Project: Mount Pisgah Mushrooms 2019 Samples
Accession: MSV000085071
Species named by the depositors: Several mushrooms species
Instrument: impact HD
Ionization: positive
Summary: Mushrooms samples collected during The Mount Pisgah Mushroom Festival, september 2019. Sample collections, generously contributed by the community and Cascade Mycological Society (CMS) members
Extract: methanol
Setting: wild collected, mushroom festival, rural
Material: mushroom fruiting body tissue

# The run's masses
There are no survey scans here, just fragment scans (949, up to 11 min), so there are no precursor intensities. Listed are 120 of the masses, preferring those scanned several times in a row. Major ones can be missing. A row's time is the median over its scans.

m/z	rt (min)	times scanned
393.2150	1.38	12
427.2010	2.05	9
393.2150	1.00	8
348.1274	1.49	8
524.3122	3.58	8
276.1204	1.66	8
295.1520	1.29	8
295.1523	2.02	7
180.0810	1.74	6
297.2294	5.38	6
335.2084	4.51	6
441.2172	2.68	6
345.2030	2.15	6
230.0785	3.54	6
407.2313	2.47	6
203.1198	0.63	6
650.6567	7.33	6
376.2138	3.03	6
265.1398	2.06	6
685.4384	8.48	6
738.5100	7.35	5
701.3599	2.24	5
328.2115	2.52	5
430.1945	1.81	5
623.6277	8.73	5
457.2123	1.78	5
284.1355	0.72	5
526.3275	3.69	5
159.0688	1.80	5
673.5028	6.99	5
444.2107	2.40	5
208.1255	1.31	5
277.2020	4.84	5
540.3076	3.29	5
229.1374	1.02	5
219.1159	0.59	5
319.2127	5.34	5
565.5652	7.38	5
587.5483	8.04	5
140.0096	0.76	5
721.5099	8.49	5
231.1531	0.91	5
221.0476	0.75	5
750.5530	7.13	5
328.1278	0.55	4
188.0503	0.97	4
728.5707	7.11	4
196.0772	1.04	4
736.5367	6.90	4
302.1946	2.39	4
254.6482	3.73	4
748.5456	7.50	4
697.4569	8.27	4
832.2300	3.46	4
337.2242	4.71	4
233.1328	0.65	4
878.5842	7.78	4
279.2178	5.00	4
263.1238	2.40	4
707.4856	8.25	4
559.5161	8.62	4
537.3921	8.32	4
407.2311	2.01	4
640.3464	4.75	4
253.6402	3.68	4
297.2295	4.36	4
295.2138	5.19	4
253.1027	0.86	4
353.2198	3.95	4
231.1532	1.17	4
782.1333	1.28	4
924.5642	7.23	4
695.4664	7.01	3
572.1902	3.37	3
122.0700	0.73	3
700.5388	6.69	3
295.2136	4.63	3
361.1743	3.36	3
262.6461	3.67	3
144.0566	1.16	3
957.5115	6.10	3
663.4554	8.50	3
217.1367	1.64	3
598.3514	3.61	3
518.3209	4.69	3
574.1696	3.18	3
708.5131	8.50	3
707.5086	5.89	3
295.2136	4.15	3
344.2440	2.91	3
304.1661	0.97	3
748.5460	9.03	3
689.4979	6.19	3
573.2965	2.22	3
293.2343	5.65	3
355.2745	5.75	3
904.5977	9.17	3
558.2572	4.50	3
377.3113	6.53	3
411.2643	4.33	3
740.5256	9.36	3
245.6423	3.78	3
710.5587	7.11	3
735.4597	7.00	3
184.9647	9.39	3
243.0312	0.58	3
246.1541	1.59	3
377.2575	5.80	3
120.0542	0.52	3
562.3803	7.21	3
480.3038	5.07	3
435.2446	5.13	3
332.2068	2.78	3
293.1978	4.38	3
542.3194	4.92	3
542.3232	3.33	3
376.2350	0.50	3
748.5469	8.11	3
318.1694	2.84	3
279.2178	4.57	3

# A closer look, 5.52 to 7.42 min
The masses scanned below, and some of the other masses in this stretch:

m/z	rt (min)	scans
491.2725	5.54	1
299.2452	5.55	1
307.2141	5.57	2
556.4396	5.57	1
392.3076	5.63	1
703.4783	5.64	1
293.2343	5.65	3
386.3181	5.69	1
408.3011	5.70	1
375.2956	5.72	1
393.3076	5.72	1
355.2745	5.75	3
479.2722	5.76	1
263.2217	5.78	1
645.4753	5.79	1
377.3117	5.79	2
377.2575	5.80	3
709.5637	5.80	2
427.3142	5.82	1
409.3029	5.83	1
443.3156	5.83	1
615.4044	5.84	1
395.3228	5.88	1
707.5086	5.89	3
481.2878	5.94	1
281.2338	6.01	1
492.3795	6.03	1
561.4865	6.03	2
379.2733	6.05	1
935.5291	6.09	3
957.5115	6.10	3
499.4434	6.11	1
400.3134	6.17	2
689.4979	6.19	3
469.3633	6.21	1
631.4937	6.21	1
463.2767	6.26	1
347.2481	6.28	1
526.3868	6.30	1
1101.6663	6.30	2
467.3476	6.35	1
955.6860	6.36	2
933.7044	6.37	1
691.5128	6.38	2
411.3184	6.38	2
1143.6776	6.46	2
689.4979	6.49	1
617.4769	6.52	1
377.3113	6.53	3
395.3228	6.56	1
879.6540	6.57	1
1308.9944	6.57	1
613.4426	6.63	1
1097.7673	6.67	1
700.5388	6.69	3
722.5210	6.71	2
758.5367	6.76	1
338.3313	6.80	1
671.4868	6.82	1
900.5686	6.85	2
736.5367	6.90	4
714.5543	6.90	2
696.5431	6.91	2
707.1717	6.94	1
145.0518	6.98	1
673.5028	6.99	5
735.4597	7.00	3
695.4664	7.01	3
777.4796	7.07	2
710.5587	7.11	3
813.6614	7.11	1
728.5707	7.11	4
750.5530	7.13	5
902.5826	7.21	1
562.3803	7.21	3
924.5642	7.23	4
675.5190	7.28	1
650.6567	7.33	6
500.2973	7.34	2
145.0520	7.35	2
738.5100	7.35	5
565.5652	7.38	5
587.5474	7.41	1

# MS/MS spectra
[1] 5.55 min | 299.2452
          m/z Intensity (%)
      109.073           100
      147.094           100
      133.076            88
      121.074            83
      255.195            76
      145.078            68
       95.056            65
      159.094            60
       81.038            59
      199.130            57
No formula scored well. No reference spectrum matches.

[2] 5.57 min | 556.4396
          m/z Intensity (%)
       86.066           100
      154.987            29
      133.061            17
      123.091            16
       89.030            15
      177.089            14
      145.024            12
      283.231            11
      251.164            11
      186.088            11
Fragments with one fitting formula: 123.091 C7H11N2+. No formula scored well. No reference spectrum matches.

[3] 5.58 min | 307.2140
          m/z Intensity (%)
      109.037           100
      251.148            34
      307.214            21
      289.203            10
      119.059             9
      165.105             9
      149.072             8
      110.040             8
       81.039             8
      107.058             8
No formula scored well. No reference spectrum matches.

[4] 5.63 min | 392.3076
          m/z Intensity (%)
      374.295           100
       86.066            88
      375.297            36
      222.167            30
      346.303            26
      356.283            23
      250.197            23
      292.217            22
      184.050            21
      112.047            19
No formula scored well. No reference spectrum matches.

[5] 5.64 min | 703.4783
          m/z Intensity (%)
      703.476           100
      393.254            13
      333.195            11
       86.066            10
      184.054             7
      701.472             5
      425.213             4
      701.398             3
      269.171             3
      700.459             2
No formula scored well. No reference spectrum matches.

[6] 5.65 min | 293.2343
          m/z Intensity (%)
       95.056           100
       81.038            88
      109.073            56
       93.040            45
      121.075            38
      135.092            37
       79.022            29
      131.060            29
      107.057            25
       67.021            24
Fragments with one fitting formula: 121.075 C7H9N2+. No formula scored well. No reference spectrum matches.

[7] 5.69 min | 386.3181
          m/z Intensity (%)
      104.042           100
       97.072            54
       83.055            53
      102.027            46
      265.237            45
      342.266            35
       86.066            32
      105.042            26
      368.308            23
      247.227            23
No formula scored well. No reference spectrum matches.

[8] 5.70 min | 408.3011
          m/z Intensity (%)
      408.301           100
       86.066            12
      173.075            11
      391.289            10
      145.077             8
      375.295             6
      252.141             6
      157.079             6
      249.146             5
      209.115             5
No formula scored well. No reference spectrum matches.

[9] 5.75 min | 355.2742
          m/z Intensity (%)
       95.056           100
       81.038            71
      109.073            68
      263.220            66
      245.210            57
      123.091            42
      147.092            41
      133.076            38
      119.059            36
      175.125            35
Fragments with one fitting formula: 147.092 C9H11N2+, 133.076 C8H9N2+. No formula scored well. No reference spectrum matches.

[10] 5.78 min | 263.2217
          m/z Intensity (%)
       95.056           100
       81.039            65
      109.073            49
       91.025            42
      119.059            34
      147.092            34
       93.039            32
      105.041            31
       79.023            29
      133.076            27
Best ion formula, uncertain: C14H31O4+. May be an in-source fragment. Some main peaks are unassigned, so the spectrum may be mixed.

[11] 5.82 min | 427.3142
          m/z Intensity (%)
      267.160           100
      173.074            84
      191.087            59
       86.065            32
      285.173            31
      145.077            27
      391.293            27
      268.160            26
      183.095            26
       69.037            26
Precursor loses 2 H2O to 391.293. No formula scored well. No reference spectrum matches.

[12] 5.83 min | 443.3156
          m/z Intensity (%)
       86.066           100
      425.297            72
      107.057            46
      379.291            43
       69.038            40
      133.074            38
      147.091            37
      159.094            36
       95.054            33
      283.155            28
Fragments with one fitting formula: 147.091 C9H11N2+. No formula scored well. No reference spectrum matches.

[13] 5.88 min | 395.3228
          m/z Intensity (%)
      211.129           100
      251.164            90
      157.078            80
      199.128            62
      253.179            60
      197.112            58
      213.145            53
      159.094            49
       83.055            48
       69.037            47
No formula scored well. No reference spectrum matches.

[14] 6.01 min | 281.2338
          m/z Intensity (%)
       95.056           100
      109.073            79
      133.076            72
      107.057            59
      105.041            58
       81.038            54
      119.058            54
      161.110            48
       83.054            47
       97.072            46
No formula scored well. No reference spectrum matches.

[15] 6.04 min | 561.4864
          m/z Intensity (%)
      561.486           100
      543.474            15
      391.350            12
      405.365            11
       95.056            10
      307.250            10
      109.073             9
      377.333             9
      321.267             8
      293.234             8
Precursor loses H2O to 543.474. No formula scored well. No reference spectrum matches.

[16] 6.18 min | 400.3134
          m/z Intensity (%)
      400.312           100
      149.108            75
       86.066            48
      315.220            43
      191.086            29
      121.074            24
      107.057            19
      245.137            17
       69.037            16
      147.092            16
Fragments with one fitting formula: 147.092 C9H11N2+. No formula scored well. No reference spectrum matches.

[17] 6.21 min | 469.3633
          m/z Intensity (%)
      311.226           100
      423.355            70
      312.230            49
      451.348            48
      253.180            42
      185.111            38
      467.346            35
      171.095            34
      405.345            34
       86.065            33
Precursor loses CH2O2 to 423.355, CH2O2 + H2O to 405.345. No formula scored well. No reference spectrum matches.

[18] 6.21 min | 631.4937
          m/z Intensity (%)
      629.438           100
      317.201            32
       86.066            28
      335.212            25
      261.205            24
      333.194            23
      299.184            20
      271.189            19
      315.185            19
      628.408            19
No formula scored well. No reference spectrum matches.

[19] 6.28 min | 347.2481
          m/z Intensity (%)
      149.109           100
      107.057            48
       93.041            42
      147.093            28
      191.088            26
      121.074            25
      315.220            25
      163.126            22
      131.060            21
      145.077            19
Precursor loses CH4O to 315.220. Fragments with one fitting formula: 131.060 C8H7N2+. No formula scored well. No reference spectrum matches.

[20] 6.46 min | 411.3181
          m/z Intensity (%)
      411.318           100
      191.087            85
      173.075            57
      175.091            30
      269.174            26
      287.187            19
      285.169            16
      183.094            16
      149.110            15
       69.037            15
No formula scored well. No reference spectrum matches.

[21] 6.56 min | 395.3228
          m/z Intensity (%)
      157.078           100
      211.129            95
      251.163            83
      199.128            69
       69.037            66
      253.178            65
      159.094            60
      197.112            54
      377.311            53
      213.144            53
Precursor loses H2O to 377.311. No formula scored well. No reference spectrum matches.

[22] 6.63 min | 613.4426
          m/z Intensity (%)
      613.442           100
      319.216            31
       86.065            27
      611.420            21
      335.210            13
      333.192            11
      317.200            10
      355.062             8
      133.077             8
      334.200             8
Best ion formula, uncertain: C36H62NaO6+. A better scan would help confirm this. Some main peaks are unassigned, so the spectrum may be mixed.

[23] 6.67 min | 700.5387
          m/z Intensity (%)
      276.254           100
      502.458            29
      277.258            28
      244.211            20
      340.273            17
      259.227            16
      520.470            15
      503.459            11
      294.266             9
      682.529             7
A weak lead: HexCer 33:2;O3, C39H73NO9, [M+H]+.
Peak formulas, by exact mass:
  259.227 C15H31O3+
  276.254 C15H34NO3+
  520.470 C33H62NO3+

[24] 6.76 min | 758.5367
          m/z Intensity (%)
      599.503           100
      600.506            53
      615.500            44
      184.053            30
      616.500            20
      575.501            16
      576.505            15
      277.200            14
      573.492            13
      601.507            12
No formula scored well. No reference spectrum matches.

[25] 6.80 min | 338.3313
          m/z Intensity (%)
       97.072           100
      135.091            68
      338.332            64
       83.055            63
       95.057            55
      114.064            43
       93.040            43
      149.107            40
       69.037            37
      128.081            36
Fragments with one fitting formula: 135.091 C8H11N2+. No formula scored well. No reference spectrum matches.

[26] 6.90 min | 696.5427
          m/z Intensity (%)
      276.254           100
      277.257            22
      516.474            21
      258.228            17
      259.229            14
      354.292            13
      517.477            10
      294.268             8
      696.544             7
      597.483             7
Best ion formula, uncertain: C40H74NO8+. Another ion of the same compound would help confirm this.
Peak formulas, by exact mass:
  259.229 C18H29N+•
  276.254 C15H34NO3+
  354.292 C25H38O+•
  696.544 precursor

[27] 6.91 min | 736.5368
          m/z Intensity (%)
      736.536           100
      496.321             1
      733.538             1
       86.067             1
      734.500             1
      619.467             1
Best ion formula, uncertain: C40H75NNaO9+. Another ion of the same compound would help confirm this.

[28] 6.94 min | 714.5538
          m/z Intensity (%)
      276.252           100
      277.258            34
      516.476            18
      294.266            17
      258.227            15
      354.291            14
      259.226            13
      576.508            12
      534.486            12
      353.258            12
Probably HexCer 34:2;O3, C40H75NO9, as [M+H]+.
Peak formulas, by exact mass:
  259.226 C15H31O3+
  276.252 C15H34NO3+
  353.258 C20H35NO4+•
  354.291 C25H38O+•
  516.476 C34H62NO2+
  534.486 C34H64NO3+
  576.508 C37H68O4+•

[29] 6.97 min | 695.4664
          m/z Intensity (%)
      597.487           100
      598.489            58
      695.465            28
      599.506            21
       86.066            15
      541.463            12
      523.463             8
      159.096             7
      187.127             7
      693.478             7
Best ion formula, uncertain: C39H68O8P+.
Peak formulas, by exact mass:
  541.463 C36H61O3+
  597.487 C39H65O4+
  599.506 C39H67O4+
  695.465 precursor

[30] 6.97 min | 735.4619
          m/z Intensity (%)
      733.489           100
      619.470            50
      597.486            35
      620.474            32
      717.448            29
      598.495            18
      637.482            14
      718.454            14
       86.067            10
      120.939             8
Best ion formula, uncertain: C39H69NaO9P+. A better scan would help confirm this.

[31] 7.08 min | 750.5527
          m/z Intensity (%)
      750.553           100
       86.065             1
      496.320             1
Best ion formula, uncertain: C41H77NNaO9+. A better scan would help confirm this.

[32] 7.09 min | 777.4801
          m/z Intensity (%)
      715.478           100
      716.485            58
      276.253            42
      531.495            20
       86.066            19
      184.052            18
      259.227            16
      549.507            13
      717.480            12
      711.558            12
Best ion formula, uncertain: C41H70NaO12+.
Possible structures for C41H70O12 [M+Na]+ (probability):
  Mutalomycin, COC1C(C)C(C(C)C2OC3(CCC(C)(C4CCC(C)(C5OC(C6OC(C)(O)C(C)CC6C)CC5C)O4)O3)CC(O)C2C)OC(O)(C(C)C(=O)O)C1C, p=22%
  COC1C(C)C(C(C)C2OC3(CCC(C)(C4CCC(C)(C5CC(C)C(C6OC(C)(O)C(C)CC6C)O5)O4)O3)CC(O)C2C)OC(O)(C(C)C(=O)O)C1C, p=5%
  something else, p=73%
Peak formulas, by exact mass:
  184.052 C12H8O2+•
  259.227 C15H31O3+
  715.478 C40H68NaO9+
  716.485 C40H69NaO9+•

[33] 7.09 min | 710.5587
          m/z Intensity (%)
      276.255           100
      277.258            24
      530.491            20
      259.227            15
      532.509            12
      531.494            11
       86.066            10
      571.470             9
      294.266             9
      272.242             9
Probably HexCer 35:3;O2, C41H75NO8, as [M+H]+. A better scan would help confirm this.
Peak formulas, by exact mass:
  259.227 C15H31O3+
  276.255 C15H34NO3+
  531.494 C39H63+
  532.509 C35H66NO2+

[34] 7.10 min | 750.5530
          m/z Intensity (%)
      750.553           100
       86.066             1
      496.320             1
Best ion formula, uncertain: C41H77NNaO9+. A better scan would help confirm this.

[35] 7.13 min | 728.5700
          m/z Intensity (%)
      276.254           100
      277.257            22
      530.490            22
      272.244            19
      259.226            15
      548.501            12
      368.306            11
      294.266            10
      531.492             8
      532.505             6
Probably HexCer 35:2;O3, C41H77NO9, as [M+H]+. A better scan would help confirm this.
Peak formulas, by exact mass:
  259.226 C15H31O3+
  276.254 C15H34NO3+
  368.306 C26H40O+•
  548.501 C35H66NO3+

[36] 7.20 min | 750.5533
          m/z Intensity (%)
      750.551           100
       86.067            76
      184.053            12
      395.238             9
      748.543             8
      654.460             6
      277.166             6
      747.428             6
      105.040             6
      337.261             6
Appears at about the same time as scan 35, and the two masses fit one molecule, C41H77NO9, as [M+H]+ there and [M+Na]+ here. From this scan alone: Best ion formula, uncertain: C43H76NO9+. A better scan would help confirm this.

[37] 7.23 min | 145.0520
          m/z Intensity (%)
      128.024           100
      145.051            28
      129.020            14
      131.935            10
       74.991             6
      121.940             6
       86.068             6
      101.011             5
Tentative formulas, best first: C7H5N4+ 0.93. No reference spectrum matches.

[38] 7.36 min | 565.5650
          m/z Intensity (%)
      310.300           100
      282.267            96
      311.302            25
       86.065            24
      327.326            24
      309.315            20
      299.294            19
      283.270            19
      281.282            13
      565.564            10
Tentative formulas, best first: C36H73N2O2+ 0.11. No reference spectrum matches.

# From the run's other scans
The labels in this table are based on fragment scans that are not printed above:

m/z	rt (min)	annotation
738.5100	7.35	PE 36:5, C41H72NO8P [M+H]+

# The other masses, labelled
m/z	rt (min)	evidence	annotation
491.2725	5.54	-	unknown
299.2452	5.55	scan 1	unknown
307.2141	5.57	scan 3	unknown
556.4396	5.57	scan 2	unknown
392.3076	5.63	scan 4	unknown
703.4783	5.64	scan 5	unknown
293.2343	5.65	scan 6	unknown
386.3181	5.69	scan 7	unknown
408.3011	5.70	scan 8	unknown
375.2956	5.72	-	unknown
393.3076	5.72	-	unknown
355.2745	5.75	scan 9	unknown
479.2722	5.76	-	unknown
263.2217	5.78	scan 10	tentatively C14H31O4+ (the spectrum may be mixed)
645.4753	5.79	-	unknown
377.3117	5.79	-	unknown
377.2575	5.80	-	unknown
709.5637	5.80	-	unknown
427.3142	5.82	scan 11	unknown
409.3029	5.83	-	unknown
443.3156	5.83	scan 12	unknown
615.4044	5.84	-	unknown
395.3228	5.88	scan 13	unknown
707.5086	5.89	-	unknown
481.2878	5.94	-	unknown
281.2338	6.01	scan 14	unknown
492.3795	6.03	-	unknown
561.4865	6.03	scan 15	unknown
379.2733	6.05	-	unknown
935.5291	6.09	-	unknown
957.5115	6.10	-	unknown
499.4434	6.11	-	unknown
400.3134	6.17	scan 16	unknown
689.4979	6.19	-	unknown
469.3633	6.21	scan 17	unknown
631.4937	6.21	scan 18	unknown
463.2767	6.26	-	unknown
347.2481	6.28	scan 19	unknown
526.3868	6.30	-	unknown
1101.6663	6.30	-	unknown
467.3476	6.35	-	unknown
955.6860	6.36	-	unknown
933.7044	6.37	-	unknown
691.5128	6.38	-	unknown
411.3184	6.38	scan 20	unknown
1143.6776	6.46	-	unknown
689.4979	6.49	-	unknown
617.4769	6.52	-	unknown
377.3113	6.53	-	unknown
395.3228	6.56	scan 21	unknown
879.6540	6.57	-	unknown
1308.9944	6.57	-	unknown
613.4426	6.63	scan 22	tentatively C36H62NaO6+ (the spectrum may be mixed)
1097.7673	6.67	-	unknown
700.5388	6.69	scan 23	tentatively HexCer 33:2;O3, C39H73NO9 [M+H]+
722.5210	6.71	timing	probably [M+Na]+ of the molecule that gives 700.5388 (tentatively HexCer 33:2;O3)
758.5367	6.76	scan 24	unknown
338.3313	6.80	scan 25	unknown
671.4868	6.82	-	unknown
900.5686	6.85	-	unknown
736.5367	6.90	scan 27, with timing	probably [M+Na]+ of the molecule that gives 714.5543 (likely HexCer 34:2;O3)
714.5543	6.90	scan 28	likely HexCer 34:2;O3, C40H75NO9 [M+H]+
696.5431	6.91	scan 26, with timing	probably [M+H-H2O]+ of the molecule that gives 714.5543 (likely HexCer 34:2;O3)
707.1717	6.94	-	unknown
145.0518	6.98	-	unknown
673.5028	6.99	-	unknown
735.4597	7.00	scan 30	tentatively C39H69NaO9P+
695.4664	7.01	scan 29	tentatively C39H68O8P+
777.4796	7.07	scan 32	tentatively C41H70NaO12+
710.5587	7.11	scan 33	likely HexCer 35:3;O2, C41H75NO8 [M+H]+
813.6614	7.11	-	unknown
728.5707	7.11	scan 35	likely HexCer 35:2;O3, C41H77NO9 [M+H]+
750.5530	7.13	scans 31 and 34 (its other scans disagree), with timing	probably [M+Na]+ of the molecule that gives 728.5707 (likely HexCer 35:2;O3)
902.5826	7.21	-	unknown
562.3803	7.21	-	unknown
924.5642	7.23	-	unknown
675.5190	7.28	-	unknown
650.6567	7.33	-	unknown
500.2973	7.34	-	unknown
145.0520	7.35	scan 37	unknown
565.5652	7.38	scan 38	unknown
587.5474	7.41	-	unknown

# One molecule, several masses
- At 6.69 min, 2 masses probably come from one molecule, tentatively HexCer 33:2;O3 (C39H73NO9): 700.5388 [M+H]+ and 722.5210 [M+Na]+.
- At 6.90 min, 3 masses probably come from one molecule, likely HexCer 34:2;O3 (C40H75NO9): 714.5543 [M+H]+, 736.5367 [M+Na]+ and 696.5431 [M+H-H2O]+.
- At 7.11 min, 2 masses probably come from one molecule, likely HexCer 35:2;O3 (C41H77NO9): 728.5707 [M+H]+ and 750.5530 [M+Na]+.